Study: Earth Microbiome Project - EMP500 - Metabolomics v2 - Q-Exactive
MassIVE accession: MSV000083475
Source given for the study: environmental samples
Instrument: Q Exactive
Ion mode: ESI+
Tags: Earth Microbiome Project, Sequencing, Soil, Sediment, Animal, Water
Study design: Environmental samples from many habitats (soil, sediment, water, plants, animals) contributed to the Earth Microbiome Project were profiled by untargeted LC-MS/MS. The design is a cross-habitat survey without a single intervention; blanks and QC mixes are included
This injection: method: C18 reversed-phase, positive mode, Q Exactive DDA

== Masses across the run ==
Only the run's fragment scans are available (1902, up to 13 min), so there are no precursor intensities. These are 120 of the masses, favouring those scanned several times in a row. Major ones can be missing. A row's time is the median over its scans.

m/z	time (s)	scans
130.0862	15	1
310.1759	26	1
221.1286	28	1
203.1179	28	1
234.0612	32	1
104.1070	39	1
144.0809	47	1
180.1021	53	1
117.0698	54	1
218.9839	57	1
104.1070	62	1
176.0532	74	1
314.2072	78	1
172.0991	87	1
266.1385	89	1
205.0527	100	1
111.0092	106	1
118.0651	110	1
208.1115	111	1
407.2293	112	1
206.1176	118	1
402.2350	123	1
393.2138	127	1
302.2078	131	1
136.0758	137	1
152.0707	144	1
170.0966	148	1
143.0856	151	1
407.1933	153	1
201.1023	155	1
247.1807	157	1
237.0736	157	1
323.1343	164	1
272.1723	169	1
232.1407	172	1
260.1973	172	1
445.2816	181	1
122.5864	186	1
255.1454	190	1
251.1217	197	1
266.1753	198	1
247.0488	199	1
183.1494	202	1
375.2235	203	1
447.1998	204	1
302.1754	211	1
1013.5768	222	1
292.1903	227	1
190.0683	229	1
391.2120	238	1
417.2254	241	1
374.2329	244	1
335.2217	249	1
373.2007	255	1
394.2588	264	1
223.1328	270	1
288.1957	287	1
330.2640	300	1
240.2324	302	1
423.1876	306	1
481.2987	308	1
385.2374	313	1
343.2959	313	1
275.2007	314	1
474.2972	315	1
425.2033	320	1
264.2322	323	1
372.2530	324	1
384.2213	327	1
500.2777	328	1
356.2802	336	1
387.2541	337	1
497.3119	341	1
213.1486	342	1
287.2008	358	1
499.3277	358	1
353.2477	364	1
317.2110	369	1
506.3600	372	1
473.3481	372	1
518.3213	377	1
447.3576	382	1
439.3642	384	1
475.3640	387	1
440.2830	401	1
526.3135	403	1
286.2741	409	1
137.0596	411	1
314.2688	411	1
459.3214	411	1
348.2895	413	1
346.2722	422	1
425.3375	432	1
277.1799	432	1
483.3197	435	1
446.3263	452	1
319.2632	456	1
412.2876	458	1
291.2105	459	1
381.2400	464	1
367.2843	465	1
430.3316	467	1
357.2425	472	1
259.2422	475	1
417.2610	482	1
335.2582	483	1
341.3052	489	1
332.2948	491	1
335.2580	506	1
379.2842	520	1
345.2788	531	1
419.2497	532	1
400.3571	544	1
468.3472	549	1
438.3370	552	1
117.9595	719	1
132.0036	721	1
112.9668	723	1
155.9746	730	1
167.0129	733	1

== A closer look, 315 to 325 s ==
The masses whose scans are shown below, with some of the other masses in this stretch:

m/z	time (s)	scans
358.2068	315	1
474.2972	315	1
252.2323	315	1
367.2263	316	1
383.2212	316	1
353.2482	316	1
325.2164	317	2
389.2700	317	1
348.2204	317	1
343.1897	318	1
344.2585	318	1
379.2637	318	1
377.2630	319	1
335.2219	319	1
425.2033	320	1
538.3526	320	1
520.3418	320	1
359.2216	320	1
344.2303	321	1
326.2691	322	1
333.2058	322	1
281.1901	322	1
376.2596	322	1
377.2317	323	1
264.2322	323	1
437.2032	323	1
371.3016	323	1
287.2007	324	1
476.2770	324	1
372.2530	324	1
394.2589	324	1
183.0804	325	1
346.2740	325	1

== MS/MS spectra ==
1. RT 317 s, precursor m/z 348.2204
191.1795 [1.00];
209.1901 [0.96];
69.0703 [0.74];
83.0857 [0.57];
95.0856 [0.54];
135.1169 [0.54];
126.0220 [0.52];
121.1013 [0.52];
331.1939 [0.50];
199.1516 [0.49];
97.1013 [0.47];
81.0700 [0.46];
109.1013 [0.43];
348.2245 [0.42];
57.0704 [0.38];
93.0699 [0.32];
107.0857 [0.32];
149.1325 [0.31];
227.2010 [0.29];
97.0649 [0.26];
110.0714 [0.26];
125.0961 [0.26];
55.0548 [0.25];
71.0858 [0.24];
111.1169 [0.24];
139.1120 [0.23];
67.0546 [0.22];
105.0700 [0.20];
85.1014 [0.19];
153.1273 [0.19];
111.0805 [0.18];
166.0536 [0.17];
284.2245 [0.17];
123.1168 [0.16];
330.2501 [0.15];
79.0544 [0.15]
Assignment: Ion C17H34NO4S+, likely [M+H]+ of C17H33NO4S; structure open. Confidence 0.96.
Peak formulas, by exact mass:
m/z 331.1939 C17H31O4S+
m/z 227.2010 C14H27O2+
m/z 209.1901 C14H25O+
m/z 199.1516 C12H23S+
m/z 191.1795 C14H23+
m/z 166.0536 C5H12NO3S+
m/z 153.1273 C10H17O+
m/z 149.1325 C11H17+
m/z 139.1120 C9H15O+
m/z 135.1169 C10H15+
m/z 126.0220 C2H8NO3S+
m/z 125.0961 C8H13O+
m/z 123.1168 C9H15+
m/z 121.1013 C9H13+
m/z 111.1169 C8H15+
m/z 111.0805 C7H11O+
m/z 109.1013 C8H13+
m/z 107.0857 C8H11+
m/z 105.0700 C8H9+
m/z 97.1013 C7H13+
m/z 97.0649 C6H9O+
m/z 95.0856 C7H11+
m/z 93.0699 C7H9+
m/z 85.1014 C6H13+
m/z 83.0857 C6H11+
m/z 81.0700 C6H9+
m/z 79.0544 C6H7+
m/z 71.0858 C5H11+
m/z 69.0703 C5H9+
m/z 67.0546 C5H7+
m/z 57.0704 C4H9+
m/z 55.0548 C4H7+
Candidates for C17H33NO4S [M+H]+, with the chance of each:
CCCCCCCCCCCC(CC(=O)O)SCC(N)C(=O)O (in silico) (0.19)
none of these (0.81)

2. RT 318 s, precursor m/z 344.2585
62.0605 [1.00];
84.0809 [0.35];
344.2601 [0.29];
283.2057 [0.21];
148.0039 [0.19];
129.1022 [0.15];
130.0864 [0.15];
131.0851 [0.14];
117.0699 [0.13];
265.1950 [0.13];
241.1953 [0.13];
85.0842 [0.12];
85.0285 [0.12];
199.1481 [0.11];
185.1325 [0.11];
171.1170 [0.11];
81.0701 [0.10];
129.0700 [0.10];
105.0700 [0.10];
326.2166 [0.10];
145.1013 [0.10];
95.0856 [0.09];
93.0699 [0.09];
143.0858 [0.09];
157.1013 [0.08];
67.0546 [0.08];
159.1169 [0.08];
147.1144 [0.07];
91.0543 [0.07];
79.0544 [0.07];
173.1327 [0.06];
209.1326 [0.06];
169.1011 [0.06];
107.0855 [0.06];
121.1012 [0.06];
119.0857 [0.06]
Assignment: [M+H]+ of NAE 20:6, C22H33NO2 (rule-based lipid annotation).
Peak formulas, by exact mass:
m/z 344.2601 precursor
m/z 283.2057 C20H27O+
m/z 265.1950 C20H25+
m/z 241.1953 C18H25+
m/z 199.1481 C15H19+
m/z 185.1325 C14H17+
m/z 173.1327 C13H17+
m/z 171.1170 C13H15+
m/z 169.1011 C13H13+
m/z 159.1169 C12H15+
m/z 157.1013 C12H13+
m/z 145.1013 C11H13+
m/z 143.0858 C11H11+
m/z 131.0851 C10H11+
m/z 130.0864 C6H12NO2+
m/z 129.0700 C10H9+
m/z 121.1012 C9H13+
m/z 119.0857 C9H11+
m/z 117.0699 C9H9+
m/z 107.0855 C8H11+
m/z 105.0700 C8H9+
m/z 95.0856 C7H11+
m/z 93.0699 C7H9+
m/z 91.0543 C7H7+
m/z 85.0285 C4H5O2+
m/z 84.0809 C5H10N+
m/z 81.0701 C6H9+
m/z 79.0544 C6H7+
m/z 67.0546 C5H7+
m/z 62.0605 C2H8NO+

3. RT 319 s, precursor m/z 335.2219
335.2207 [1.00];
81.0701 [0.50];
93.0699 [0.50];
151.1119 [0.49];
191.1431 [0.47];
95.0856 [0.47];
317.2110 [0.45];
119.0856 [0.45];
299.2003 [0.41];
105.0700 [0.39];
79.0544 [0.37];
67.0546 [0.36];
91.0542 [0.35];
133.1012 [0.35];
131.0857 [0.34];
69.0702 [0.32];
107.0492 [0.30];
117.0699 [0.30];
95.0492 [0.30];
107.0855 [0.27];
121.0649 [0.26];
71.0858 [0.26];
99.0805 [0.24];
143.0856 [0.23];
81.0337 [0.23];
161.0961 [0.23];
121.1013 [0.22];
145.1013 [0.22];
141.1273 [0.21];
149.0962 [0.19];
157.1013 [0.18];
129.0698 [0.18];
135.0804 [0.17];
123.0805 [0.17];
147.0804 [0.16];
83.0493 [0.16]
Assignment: Ion C20H31O4+, likely [M+H]+ of C20H30O4; structure open. Confidence 0.80.
Peak formulas, by exact mass:
m/z 335.2207 precursor
m/z 317.2110 C20H29O3+
m/z 299.2003 C20H27O2+
m/z 191.1431 C13H19O+
m/z 161.0961 C11H13O+
m/z 157.1013 C12H13+
m/z 151.1119 C10H15O+
m/z 149.0962 C10H13O+
m/z 147.0804 C10H11O+
m/z 145.1013 C11H13+
m/z 143.0856 C11H11+
m/z 141.1273 C9H17O+
m/z 135.0804 C9H11O+
m/z 133.1012 C10H13+
m/z 131.0857 C10H11+
m/z 129.0698 C10H9+
m/z 123.0805 C8H11O+
m/z 121.1013 C9H13+
m/z 121.0649 C8H9O+
m/z 119.0856 C9H11+
m/z 117.0699 C9H9+
m/z 107.0855 C8H11+
m/z 107.0492 C7H7O+
m/z 105.0700 C8H9+
m/z 99.0805 C6H11O+
m/z 95.0856 C7H11+
m/z 95.0492 C6H7O+
m/z 93.0699 C7H9+
m/z 91.0542 C7H7+
m/z 83.0493 C5H7O+
m/z 81.0701 C6H9+
m/z 81.0337 C5H5O+
m/z 79.0544 C6H7+
m/z 71.0858 C5H11+
m/z 69.0702 C5H9+
m/z 67.0546 C5H7+

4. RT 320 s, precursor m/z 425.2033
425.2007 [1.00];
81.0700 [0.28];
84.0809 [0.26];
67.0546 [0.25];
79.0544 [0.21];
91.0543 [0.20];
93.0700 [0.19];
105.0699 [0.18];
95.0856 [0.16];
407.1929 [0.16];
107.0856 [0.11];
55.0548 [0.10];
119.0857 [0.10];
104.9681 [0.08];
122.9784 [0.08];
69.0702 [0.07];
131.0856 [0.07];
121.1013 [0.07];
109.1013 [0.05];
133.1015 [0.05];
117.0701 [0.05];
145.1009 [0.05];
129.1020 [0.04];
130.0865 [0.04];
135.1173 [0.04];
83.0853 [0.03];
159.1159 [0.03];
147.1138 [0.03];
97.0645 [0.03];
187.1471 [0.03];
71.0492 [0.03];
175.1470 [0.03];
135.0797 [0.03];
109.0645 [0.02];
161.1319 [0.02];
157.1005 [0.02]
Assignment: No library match. Tentative formulas, best first: C19H29N4O7+ 0.75. If right, neutral C19H28N4O7, [M+H]+. Under C19H29N4O7+: fragments: 407.1929 C19H27N4O6+, 187.1471 C14H19+, 161.1319 C12H17+, 159.1159 C12H15+, 157.1005 C12H13+, 147.1138 C6H15N2O2+, 145.1009 C11H13+, 135.1173 C10H15+, 135.0797 C9H11O+, 133.1015 C10H13+, 131.0856 C10H11+, 130.0865 C6H12NO2+, 129.1020 C6H13N2O+, 121.1013 C9H13+, 119.0857 C9H11+, 117.0701 C9H9+, 109.1013 C8H13+, 109.0645 C7H9O+, 107.0856 C8H11+, 105.0699 C8H9+, 97.0645 C6H9O+, 95.0856 C7H11+, 93.0700 C7H9+, 91.0543 C7H7+, 84.0809 C5H10N+, 83.0853 C6H11+, 81.0700 C6H9+, 79.0544 C6H7+, 71.0492 C4H7O+, 69.0702 C5H9+, 67.0546 C5H7+, 55.0548 C4H7+. Neutral losses: H2O to 407.1929.

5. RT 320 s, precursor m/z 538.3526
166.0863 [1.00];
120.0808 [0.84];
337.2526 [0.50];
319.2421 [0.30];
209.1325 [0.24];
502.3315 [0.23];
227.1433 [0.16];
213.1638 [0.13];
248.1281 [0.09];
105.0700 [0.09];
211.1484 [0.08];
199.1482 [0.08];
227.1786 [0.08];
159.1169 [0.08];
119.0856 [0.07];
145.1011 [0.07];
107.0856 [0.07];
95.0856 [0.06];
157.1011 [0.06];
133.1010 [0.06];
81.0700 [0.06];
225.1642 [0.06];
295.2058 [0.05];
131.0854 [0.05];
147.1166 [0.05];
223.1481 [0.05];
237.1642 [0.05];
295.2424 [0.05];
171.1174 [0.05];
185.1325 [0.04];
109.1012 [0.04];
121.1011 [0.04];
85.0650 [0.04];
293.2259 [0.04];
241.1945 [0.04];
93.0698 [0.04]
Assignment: Composition C33H48NO5+; not identified further. Confidence 1.00. Likely class: Steroids and steroid derivatives.
Peak formulas, by exact mass:
m/z 502.3315 C33H44NO3+
m/z 337.2526 C24H33O+
m/z 319.2421 C24H31+
m/z 295.2424 C22H31+
m/z 295.2058 C21H27O+
m/z 248.1281 C14H18NO3+
m/z 237.1642 C18H21+
m/z 227.1786 C17H23+
m/z 227.1433 C16H19O+
m/z 225.1642 C17H21+
m/z 223.1481 C17H19+
m/z 213.1638 C16H21+
m/z 211.1484 C16H19+
m/z 209.1325 C16H17+
m/z 199.1482 C15H19+
m/z 185.1325 C14H17+
m/z 171.1174 C13H15+
m/z 166.0863 C9H12NO2+
m/z 159.1169 C12H15+
m/z 157.1011 C12H13+
m/z 147.1166 C11H15+
m/z 145.1011 C11H13+
m/z 133.1010 C10H13+
m/z 131.0854 C10H11+
m/z 121.1011 C9H13+
m/z 120.0808 C8H10N+
m/z 119.0856 C9H11+
m/z 109.1012 C8H13+
m/z 107.0856 C8H11+
m/z 105.0700 C8H9+
m/z 95.0856 C7H11+
m/z 85.0650 C5H9O+
m/z 81.0700 C6H9+

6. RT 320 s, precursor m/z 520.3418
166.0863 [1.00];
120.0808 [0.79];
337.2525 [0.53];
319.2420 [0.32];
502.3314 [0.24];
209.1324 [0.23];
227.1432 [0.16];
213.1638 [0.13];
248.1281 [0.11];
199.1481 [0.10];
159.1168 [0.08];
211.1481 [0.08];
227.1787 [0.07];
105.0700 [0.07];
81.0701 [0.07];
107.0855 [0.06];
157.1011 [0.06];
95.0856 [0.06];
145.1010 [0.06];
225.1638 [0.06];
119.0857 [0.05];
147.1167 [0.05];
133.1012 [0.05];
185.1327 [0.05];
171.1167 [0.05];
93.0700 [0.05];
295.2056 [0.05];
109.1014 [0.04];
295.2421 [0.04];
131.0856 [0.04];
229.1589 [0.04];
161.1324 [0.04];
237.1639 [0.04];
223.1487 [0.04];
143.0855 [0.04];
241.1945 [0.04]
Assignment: Likely Phe-CA, CC(CCC(=O)NC(Cc1ccccc1)C(=O)O)C1CCC2C3C(O)CC4CC(O)CCC4(C)C3CC(O)C12C (C33H49NO6, [M+H-2H2O]+). Confidence 0.86. Likely class: Steroids and steroid derivatives.
Peak formulas, by exact mass:
m/z 502.3314 C33H44NO3+
m/z 337.2525 C24H33O+
m/z 319.2420 C24H31+
m/z 295.2421 C22H31+
m/z 295.2056 C21H27O+
m/z 248.1281 C14H18NO3+
m/z 237.1639 C18H21+
m/z 229.1589 C16H21O+
m/z 227.1787 C17H23+
m/z 227.1432 C16H19O+
m/z 225.1638 C17H21+
m/z 213.1638 C16H21+
m/z 211.1481 C16H19+
m/z 209.1324 C16H17+
m/z 199.1481 C15H19+
m/z 185.1327 C14H17+
m/z 171.1167 C13H15+
m/z 166.0863 C9H12NO2+
m/z 161.1324 C12H17+
m/z 159.1168 C12H15+
m/z 157.1011 C12H13+
m/z 147.1167 C11H15+
m/z 145.1010 C11H13+
m/z 133.1012 C10H13+
m/z 131.0856 C10H11+
m/z 120.0808 C8H10N+ phenylalanine immonium
m/z 119.0857 C9H11+
m/z 109.1014 C8H13+
m/z 107.0855 C8H11+
m/z 105.0700 C8H9+
m/z 95.0856 C7H11+
m/z 93.0700 C7H9+
m/z 81.0701 C6H9+
Candidates for C33H49NO6 [M+H-2H2O]+, with the chance of each:
Phe-CA, CC(CCC(=O)NC(Cc1ccccc1)C(=O)O)C1CCC2C3C(O)CC4CC(O)CCC4(C)C3CC(O)C12C (0.86)
none of these (0.14)

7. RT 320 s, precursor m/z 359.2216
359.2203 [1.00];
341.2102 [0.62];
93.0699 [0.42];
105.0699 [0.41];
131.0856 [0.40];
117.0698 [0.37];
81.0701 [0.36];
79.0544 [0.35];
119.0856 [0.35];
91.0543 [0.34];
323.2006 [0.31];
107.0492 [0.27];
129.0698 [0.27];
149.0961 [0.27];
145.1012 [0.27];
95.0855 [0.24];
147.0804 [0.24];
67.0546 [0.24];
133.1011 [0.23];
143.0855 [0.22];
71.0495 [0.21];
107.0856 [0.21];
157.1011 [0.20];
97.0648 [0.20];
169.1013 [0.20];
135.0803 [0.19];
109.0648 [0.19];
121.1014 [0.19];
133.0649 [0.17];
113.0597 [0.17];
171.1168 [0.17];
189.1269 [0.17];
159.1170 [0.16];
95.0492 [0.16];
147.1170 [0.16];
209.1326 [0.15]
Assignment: Ion C22H31O4+, likely [M+H]+ of C22H30O4; structure open. Confidence 0.91.
Peak formulas, by exact mass:
m/z 359.2203 precursor
m/z 341.2102 C22H29O3+
m/z 323.2006 C22H27O2+
m/z 209.1326 C16H17+
m/z 189.1269 C13H17O+
m/z 171.1168 C13H15+
m/z 169.1013 C13H13+
m/z 159.1170 C12H15+
m/z 157.1011 C12H13+
m/z 149.0961 C10H13O+
m/z 147.1170 C11H15+
m/z 147.0804 C10H11O+
m/z 145.1012 C11H13+
m/z 143.0855 C11H11+
m/z 135.0803 C9H11O+
m/z 133.1011 C10H13+
m/z 133.0649 C9H9O+
m/z 131.0856 C10H11+
m/z 129.0698 C10H9+
m/z 121.1014 C9H13+
m/z 119.0856 C9H11+
m/z 117.0698 C9H9+
m/z 113.0597 C6H9O2+
m/z 109.0648 C7H9O+
m/z 107.0856 C8H11+
m/z 107.0492 C7H7O+
m/z 105.0699 C8H9+
m/z 97.0648 C6H9O+
m/z 95.0855 C7H11+
m/z 95.0492 C6H7O+
m/z 93.0699 C7H9+
m/z 91.0543 C7H7+
m/z 81.0701 C6H9+
m/z 79.0544 C6H7+
m/z 71.0495 C4H7O+
m/z 67.0546 C5H7+
Candidates for C22H30O4 [M+H]+, with the chance of each:
Canrenoic acid, CC12CCC(=O)C=C1C=CC1C2CCC2(C)C1CCC2(O)CCC(=O)O (0.19)
none of these (0.81)

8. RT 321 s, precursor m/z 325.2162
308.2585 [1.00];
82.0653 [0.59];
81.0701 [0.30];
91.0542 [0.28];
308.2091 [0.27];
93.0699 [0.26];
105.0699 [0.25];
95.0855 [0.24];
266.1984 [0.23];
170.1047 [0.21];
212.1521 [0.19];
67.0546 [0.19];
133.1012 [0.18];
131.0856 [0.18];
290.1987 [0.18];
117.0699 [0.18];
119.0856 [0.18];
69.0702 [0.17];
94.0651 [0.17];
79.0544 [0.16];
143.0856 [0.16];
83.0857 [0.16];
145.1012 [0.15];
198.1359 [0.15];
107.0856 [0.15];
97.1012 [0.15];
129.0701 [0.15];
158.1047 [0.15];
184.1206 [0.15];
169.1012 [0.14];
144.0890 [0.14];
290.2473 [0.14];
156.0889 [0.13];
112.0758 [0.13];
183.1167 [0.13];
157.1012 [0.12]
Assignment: Composition C22H29O2+; not identified further. Much of the strong signal is not assigned to this ion.

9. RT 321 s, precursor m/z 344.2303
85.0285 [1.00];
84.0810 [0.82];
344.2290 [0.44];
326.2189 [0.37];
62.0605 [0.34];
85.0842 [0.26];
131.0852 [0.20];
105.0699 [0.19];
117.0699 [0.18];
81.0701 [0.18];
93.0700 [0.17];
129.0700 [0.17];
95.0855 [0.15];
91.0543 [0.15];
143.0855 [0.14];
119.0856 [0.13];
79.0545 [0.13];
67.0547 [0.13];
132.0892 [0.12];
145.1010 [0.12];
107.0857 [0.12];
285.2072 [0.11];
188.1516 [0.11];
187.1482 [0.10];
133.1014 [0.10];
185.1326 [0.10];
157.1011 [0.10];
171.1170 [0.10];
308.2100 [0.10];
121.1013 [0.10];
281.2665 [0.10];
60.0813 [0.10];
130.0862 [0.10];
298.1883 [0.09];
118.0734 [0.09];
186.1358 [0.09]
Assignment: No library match. Formula: undetermined. Neutral losses: H2O to 326.2189. Fragments with one fitting formula: 145.1010 C11H13+, 143.0855 C11H11+, 133.1014 C10H13+, 131.0852 C10H11+, 130.0862 C6H12NO2+, 129.0700 C10H9+, 121.1013 C9H13+, 119.0856 C9H11+, 117.0699 C9H9+, 107.0857 C8H11+, 105.0699 C8H9+, 95.0855 C7H11+, 93.0700 C7H9+, 91.0543 C7H7+, 85.0285 C4H5O2+, 84.0810 C5H10N+, 81.0701 C6H9+, 79.0545 C6H7+, 67.0547 C5H7+, 62.0605 C2H8NO+, 60.0813 C3H10N+. Often a marker: 85.0285 (the acylcarnitine marker), 84.0810 (lysine or pipecolate immonium); isomers are possible.

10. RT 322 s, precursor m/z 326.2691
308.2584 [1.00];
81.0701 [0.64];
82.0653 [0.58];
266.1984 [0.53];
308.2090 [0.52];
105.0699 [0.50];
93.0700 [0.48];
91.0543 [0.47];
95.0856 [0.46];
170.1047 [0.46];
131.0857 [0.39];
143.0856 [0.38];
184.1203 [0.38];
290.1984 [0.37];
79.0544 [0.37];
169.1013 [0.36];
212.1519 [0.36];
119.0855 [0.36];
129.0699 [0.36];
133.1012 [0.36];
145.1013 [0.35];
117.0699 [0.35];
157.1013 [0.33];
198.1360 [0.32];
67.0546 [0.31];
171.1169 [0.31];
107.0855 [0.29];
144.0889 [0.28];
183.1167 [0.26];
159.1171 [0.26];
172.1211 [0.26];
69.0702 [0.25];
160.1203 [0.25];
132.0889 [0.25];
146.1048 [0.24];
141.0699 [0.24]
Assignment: Ion formula probably C19H36NO3+. Confidence 0.84.
Peak formulas, by exact mass:
m/z 308.2584 C19H34NO2+
m/z 171.1169 C13H15+
m/z 169.1013 C13H13+
m/z 159.1171 C12H15+
m/z 157.1013 C12H13+
m/z 145.1013 C11H13+
m/z 143.0856 C11H11+
m/z 141.0699 C11H9+
m/z 133.1012 C10H13+
m/z 131.0857 C10H11+
m/z 129.0699 C10H9+
m/z 119.0855 C9H11+
m/z 117.0699 C9H9+
m/z 107.0855 C8H11+
m/z 105.0699 C8H9+
m/z 95.0856 C7H11+
m/z 93.0700 C7H9+
m/z 91.0543 C7H7+
m/z 82.0653 C5H8N+
m/z 81.0701 C6H9+
m/z 79.0544 C6H7+
m/z 69.0702 C5H9+
m/z 67.0546 C5H7+

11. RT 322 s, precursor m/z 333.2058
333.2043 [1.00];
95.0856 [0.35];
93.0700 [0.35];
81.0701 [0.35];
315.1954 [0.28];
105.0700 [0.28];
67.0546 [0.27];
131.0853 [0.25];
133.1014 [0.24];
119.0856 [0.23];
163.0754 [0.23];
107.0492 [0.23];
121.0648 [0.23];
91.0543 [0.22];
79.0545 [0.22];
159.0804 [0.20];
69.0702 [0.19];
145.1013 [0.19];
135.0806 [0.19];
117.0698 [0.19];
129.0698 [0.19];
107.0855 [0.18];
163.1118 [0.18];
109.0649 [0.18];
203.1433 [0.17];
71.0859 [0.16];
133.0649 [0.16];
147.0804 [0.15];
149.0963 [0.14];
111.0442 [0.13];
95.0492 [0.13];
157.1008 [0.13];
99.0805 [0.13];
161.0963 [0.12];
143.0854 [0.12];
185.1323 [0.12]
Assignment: Composition C20H29O4+; not identified further. Confidence 1.00.
Peak formulas, by exact mass:
m/z 333.2043 precursor
m/z 315.1954 C20H27O3+
m/z 203.1433 C14H19O+
m/z 185.1323 C14H17+
m/z 163.1118 C11H15O+
m/z 163.0754 C10H11O2+
m/z 161.0963 C11H13O+
m/z 159.0804 C11H11O+
m/z 157.1008 C12H13+
m/z 149.0963 C10H13O+
m/z 147.0804 C10H11O+
m/z 145.1013 C11H13+
m/z 143.0854 C11H11+
m/z 135.0806 C9H11O+
m/z 133.1014 C10H13+
m/z 133.0649 C9H9O+
m/z 131.0853 C10H11+
m/z 129.0698 C10H9+
m/z 121.0648 C8H9O+
m/z 119.0856 C9H11+
m/z 117.0698 C9H9+
m/z 111.0442 C6H7O2+
m/z 109.0649 C7H9O+
m/z 107.0855 C8H11+
m/z 107.0492 C7H7O+
m/z 105.0700 C8H9+
m/z 99.0805 C6H11O+
m/z 95.0856 C7H11+
m/z 95.0492 C6H7O+
m/z 93.0700 C7H9+
m/z 91.0543 C7H7+
m/z 81.0701 C6H9+
m/z 79.0545 C6H7+
m/z 71.0859 C5H11+
m/z 69.0702 C5H9+
m/z 67.0546 C5H7+

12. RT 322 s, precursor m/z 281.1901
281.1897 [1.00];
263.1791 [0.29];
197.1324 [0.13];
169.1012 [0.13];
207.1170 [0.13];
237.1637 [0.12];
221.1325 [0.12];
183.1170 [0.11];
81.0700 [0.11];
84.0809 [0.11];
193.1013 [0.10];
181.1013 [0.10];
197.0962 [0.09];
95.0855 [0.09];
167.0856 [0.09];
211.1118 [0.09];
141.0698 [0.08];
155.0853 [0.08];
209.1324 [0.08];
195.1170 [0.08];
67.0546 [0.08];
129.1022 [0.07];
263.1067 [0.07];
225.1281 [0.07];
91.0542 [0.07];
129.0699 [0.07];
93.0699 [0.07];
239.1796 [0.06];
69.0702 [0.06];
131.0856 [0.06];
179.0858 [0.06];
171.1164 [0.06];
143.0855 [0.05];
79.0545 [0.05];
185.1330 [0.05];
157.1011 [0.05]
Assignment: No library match. Formula: undetermined. Neutral losses: H2O to 263.1791, C2H2O to 239.1796, C4H8 to 225.1281. Fragments with one fitting formula: 171.1164 C13H15+, 169.1012 C13H13+, 157.1011 C12H13+, 155.0853 C12H11+, 143.0855 C11H11+, 141.0698 C11H9+, 131.0856 C10H11+, 129.0699 C10H9+, 95.0855 C7H11+, 93.0699 C7H9+, 91.0542 C7H7+, 81.0700 C6H9+, 79.0545 C6H7+, 69.0702 C5H9+, 67.0546 C5H7+. Often a marker: 91.0542 (benzyl or tropylium); isomers are possible.

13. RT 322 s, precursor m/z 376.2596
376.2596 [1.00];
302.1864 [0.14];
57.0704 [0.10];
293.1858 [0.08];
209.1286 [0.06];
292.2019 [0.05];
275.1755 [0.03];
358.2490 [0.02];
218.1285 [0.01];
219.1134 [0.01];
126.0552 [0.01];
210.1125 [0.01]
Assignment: Likely CC(C)(C)C(=O)Nc1cc(NC(=O)C(C)(C)C)cc(NC(=O)C(C)(C)C)c1 (C21H33N3O3, [M+H]+). Confidence 0.74. Likely class: Benzene and substituted derivatives.
Peak formulas, by exact mass:
m/z 376.2596 precursor
m/z 358.2490 C21H32N3O2+
m/z 302.1864 C17H24N3O2+
m/z 293.1858 C16H25N2O3+
m/z 292.2019 C16H26N3O2+
m/z 275.1755 C16H23N2O2+
m/z 219.1134 C12H15N2O2+
m/z 218.1285 C12H16N3O+
m/z 210.1125 C11H16NO3+
m/z 209.1286 C11H17N2O2+
m/z 126.0552 C6H8NO2+
m/z 57.0704 C4H9+
Candidates for C21H33N3O3 [M+H]+, with the chance of each:
CC(C)(C)C(=O)Nc1cc(NC(=O)C(C)(C)C)cc(NC(=O)C(C)(C)C)c1 (0.74)
none of these (0.26)

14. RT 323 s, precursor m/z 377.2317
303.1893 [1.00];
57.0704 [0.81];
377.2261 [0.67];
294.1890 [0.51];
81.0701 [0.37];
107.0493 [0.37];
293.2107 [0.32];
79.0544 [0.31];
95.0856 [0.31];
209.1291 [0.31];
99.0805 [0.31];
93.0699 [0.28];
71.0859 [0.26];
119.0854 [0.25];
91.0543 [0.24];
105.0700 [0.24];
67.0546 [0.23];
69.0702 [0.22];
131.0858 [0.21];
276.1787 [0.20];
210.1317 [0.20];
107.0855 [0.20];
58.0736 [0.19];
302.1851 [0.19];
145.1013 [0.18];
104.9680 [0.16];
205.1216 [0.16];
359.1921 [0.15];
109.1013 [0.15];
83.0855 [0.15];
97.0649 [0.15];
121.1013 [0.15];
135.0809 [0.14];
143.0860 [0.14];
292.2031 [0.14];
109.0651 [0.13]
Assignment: Ion formula probably C22H33O5+. Confidence 0.82.
Peak formulas, by exact mass:
m/z 293.2107 C18H29O3+
m/z 292.2031 C18H28O3+•
m/z 205.1216 C13H17O2+
m/z 145.1013 C11H13+
m/z 143.0860 C11H11+
m/z 135.0809 C9H11O+
m/z 131.0858 C10H11+
m/z 121.1013 C9H13+
m/z 119.0854 C9H11+
m/z 109.1013 C8H13+
m/z 109.0651 C7H9O+
m/z 107.0855 C8H11+
m/z 107.0493 C7H7O+
m/z 105.0700 C8H9+
m/z 99.0805 C6H11O+
m/z 97.0649 C6H9O+
m/z 95.0856 C7H11+
m/z 93.0699 C7H9+
m/z 91.0543 C7H7+
m/z 83.0855 C6H11+
m/z 81.0701 C6H9+
m/z 79.0544 C6H7+
m/z 71.0859 C5H11+
m/z 69.0702 C5H9+
m/z 67.0546 C5H7+
m/z 57.0704 C4H9+

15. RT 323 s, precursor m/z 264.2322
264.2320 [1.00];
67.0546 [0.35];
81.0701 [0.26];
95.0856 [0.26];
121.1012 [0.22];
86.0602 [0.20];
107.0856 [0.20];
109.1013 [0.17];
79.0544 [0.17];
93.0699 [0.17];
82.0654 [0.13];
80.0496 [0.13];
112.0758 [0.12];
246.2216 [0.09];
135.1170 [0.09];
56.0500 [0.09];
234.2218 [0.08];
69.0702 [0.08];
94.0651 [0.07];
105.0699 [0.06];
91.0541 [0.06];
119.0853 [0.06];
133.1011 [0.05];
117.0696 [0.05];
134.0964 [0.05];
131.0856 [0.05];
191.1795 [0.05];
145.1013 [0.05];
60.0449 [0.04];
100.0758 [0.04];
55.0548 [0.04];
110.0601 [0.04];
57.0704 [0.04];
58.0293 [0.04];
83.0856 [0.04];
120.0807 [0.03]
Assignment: Composition C17H30NO+; not identified further. Confidence 0.99.
Peak formulas, by exact mass:
m/z 264.2320 precursor
m/z 246.2216 C17H28N+
m/z 234.2218 C16H28N+
m/z 191.1795 C14H23+
m/z 145.1013 C11H13+
m/z 135.1170 C10H15+
m/z 134.0964 C9H12N+
m/z 133.1011 C10H13+
m/z 131.0856 C10H11+
m/z 121.1012 C9H13+
m/z 120.0807 C8H10N+
m/z 119.0853 C9H11+
m/z 117.0696 C9H9+
m/z 112.0758 C6H10NO+
m/z 110.0601 C6H8NO+
m/z 109.1013 C8H13+
m/z 107.0856 C8H11+
m/z 105.0699 C8H9+
m/z 100.0758 C5H10NO+
m/z 95.0856 C7H11+
m/z 94.0651 C6H8N+
m/z 93.0699 C7H9+
m/z 91.0541 C7H7+
m/z 86.0602 C4H8NO+
m/z 83.0856 C6H11+
m/z 82.0654 C5H8N+
m/z 81.0701 C6H9+
m/z 80.0496 C5H6N+
m/z 79.0544 C6H7+
m/z 69.0702 C5H9+
m/z 67.0546 C5H7+
m/z 60.0449 C2H6NO+
m/z 58.0293 C2H4NO+
m/z 57.0704 C4H9+
m/z 56.0500 C3H6N+
m/z 55.0548 C4H7+

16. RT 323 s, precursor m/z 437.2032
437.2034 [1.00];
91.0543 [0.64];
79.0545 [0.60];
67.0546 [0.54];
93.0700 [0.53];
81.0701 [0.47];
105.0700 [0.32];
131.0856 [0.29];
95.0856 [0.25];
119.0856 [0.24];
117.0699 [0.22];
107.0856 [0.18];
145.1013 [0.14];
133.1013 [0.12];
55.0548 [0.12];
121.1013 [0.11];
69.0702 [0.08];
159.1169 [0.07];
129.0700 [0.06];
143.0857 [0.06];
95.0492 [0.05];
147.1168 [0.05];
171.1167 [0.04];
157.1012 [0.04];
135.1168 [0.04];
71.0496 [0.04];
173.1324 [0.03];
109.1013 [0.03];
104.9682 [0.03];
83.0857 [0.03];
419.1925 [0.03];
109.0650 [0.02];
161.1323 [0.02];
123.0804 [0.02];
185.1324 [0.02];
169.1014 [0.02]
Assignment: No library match. Formula: undetermined. Fragments with one fitting formula: 171.1167 C13H15+, 159.1169 C12H15+, 157.1012 C12H13+, 147.1168 C11H15+, 145.1013 C11H13+, 143.0857 C11H11+, 135.1168 C10H15+, 133.1013 C10H13+, 131.0856 C10H11+, 129.0700 C10H9+, 121.1013 C9H13+, 119.0856 C9H11+, 117.0699 C9H9+, 107.0856 C8H11+, 105.0700 C8H9+, 95.0856 C7H11+, 95.0492 C6H7O+, 93.0700 C7H9+, 91.0543 C7H7+, 81.0701 C6H9+, 79.0545 C6H7+, 71.0496 C4H7O+, 69.0702 C5H9+, 67.0546 C5H7+. Often a marker: 91.0543 (benzyl or tropylium); isomers are possible.

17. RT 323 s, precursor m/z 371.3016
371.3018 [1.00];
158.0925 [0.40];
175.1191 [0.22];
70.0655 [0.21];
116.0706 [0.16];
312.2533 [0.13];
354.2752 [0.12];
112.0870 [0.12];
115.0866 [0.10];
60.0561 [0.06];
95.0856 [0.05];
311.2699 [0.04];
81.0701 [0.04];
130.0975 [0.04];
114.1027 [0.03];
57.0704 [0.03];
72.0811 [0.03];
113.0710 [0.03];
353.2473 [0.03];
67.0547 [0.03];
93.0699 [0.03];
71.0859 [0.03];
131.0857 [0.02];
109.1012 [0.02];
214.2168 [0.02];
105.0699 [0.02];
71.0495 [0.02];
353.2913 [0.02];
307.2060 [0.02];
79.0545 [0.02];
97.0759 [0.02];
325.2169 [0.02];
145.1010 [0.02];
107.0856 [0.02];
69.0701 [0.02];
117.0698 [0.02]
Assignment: Level 2: C19H38N4O3 | [M+H]+ | CCCCCCCCCCCCC(=O)NC(CCCNC(=N)N)C(=O)O Branching and double-bond position are not determined by this spectrum.
Peak formulas, by exact mass:
m/z 371.3018 precursor
m/z 354.2752 C19H36N3O3+
m/z 353.2913 C19H37N4O2+
m/z 312.2533 C18H34NO3+
m/z 311.2699 C18H35N2O2+
m/z 214.2168 C13H28NO+
m/z 175.1191 C6H15N4O2+
m/z 158.0925 C6H12N3O2+
m/z 145.1010 C11H13+
m/z 131.0857 C10H11+
m/z 130.0975 C5H12N3O+
m/z 117.0698 C9H9+
m/z 116.0706 C5H10NO2+
m/z 115.0866 C5H11N2O+
m/z 114.1027 C5H12N3+
m/z 113.0710 C5H9N2O+
m/z 112.0870 C5H10N3+
m/z 109.1012 C8H13+
m/z 107.0856 C8H11+
m/z 105.0699 C8H9+
m/z 97.0759 C5H9N2+
m/z 95.0856 C7H11+
m/z 93.0699 C7H9+
m/z 81.0701 C6H9+
m/z 79.0545 C6H7+
m/z 72.0811 C4H10N+
m/z 71.0859 C5H11+
m/z 71.0495 C4H7O+
m/z 70.0655 C4H8N+
m/z 69.0701 C5H9+
m/z 67.0547 C5H7+
m/z 57.0704 C4H9+

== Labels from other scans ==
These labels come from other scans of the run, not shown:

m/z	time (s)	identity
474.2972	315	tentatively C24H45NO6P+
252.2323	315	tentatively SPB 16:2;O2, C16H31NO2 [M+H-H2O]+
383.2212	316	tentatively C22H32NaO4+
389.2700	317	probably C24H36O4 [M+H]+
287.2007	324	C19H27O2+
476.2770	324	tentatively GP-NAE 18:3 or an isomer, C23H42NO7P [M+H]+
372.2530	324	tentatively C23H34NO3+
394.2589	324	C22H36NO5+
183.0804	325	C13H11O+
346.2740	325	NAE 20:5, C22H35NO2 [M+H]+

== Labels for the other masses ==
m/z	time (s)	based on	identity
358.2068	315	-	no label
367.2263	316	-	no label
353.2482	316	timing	probably [M+H-2H2O]+ of the molecule that gives 389.2700 (C24H36O4)
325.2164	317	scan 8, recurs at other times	probably C22H29O2+ (the spectrum may be mixed) (perhaps background, or a peak's tail)
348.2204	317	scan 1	probably C17H33NO4S [M+H]+
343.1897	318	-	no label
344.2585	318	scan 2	NAE 20:6, C22H33NO2 [M+H]+
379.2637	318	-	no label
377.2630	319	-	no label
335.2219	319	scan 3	probably C20H30O4 [M+H]+
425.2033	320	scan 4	no label
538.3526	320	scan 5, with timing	probably [M+H-H2O]+ of the molecule that gives 520.3418 (likely Phe-CA)
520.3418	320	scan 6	likely Phe-CA, C33H49NO6 [M+H-2H2O]+
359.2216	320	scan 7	probably C22H30O4 [M+H]+
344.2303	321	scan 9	no label
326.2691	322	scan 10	tentatively C19H36NO3+
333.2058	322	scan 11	C20H29O4+
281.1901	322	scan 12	no label
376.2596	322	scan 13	likely CC(C)(C)C(=O)Nc1cc(NC(=O)C(C)(C)C)cc(NC(=O)C(C)(C)C)c1, C21H33N3O3 [M+H]+, usually a lab contaminant
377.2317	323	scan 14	tentatively C22H33O5+
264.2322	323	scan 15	C17H30NO+
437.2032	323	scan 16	no label
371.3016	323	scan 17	putatively CCCCCCCCCCCCC(=O)NC(CCCNC(=N)N)C(=O)O or an isomer, C19H38N4O3 [M+H]+

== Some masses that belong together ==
- At 317 s, 2 masses probably come from one molecule, C24H36O4: 389.2700 [M+H]+ and 353.2482 [M+H-2H2O]+.
- At 320 s, 2 masses probably come from one molecule, likely Phe-CA (C33H49NO6): 520.3418 [M+H-2H2O]+ and 538.3526 [M+H-H2O]+.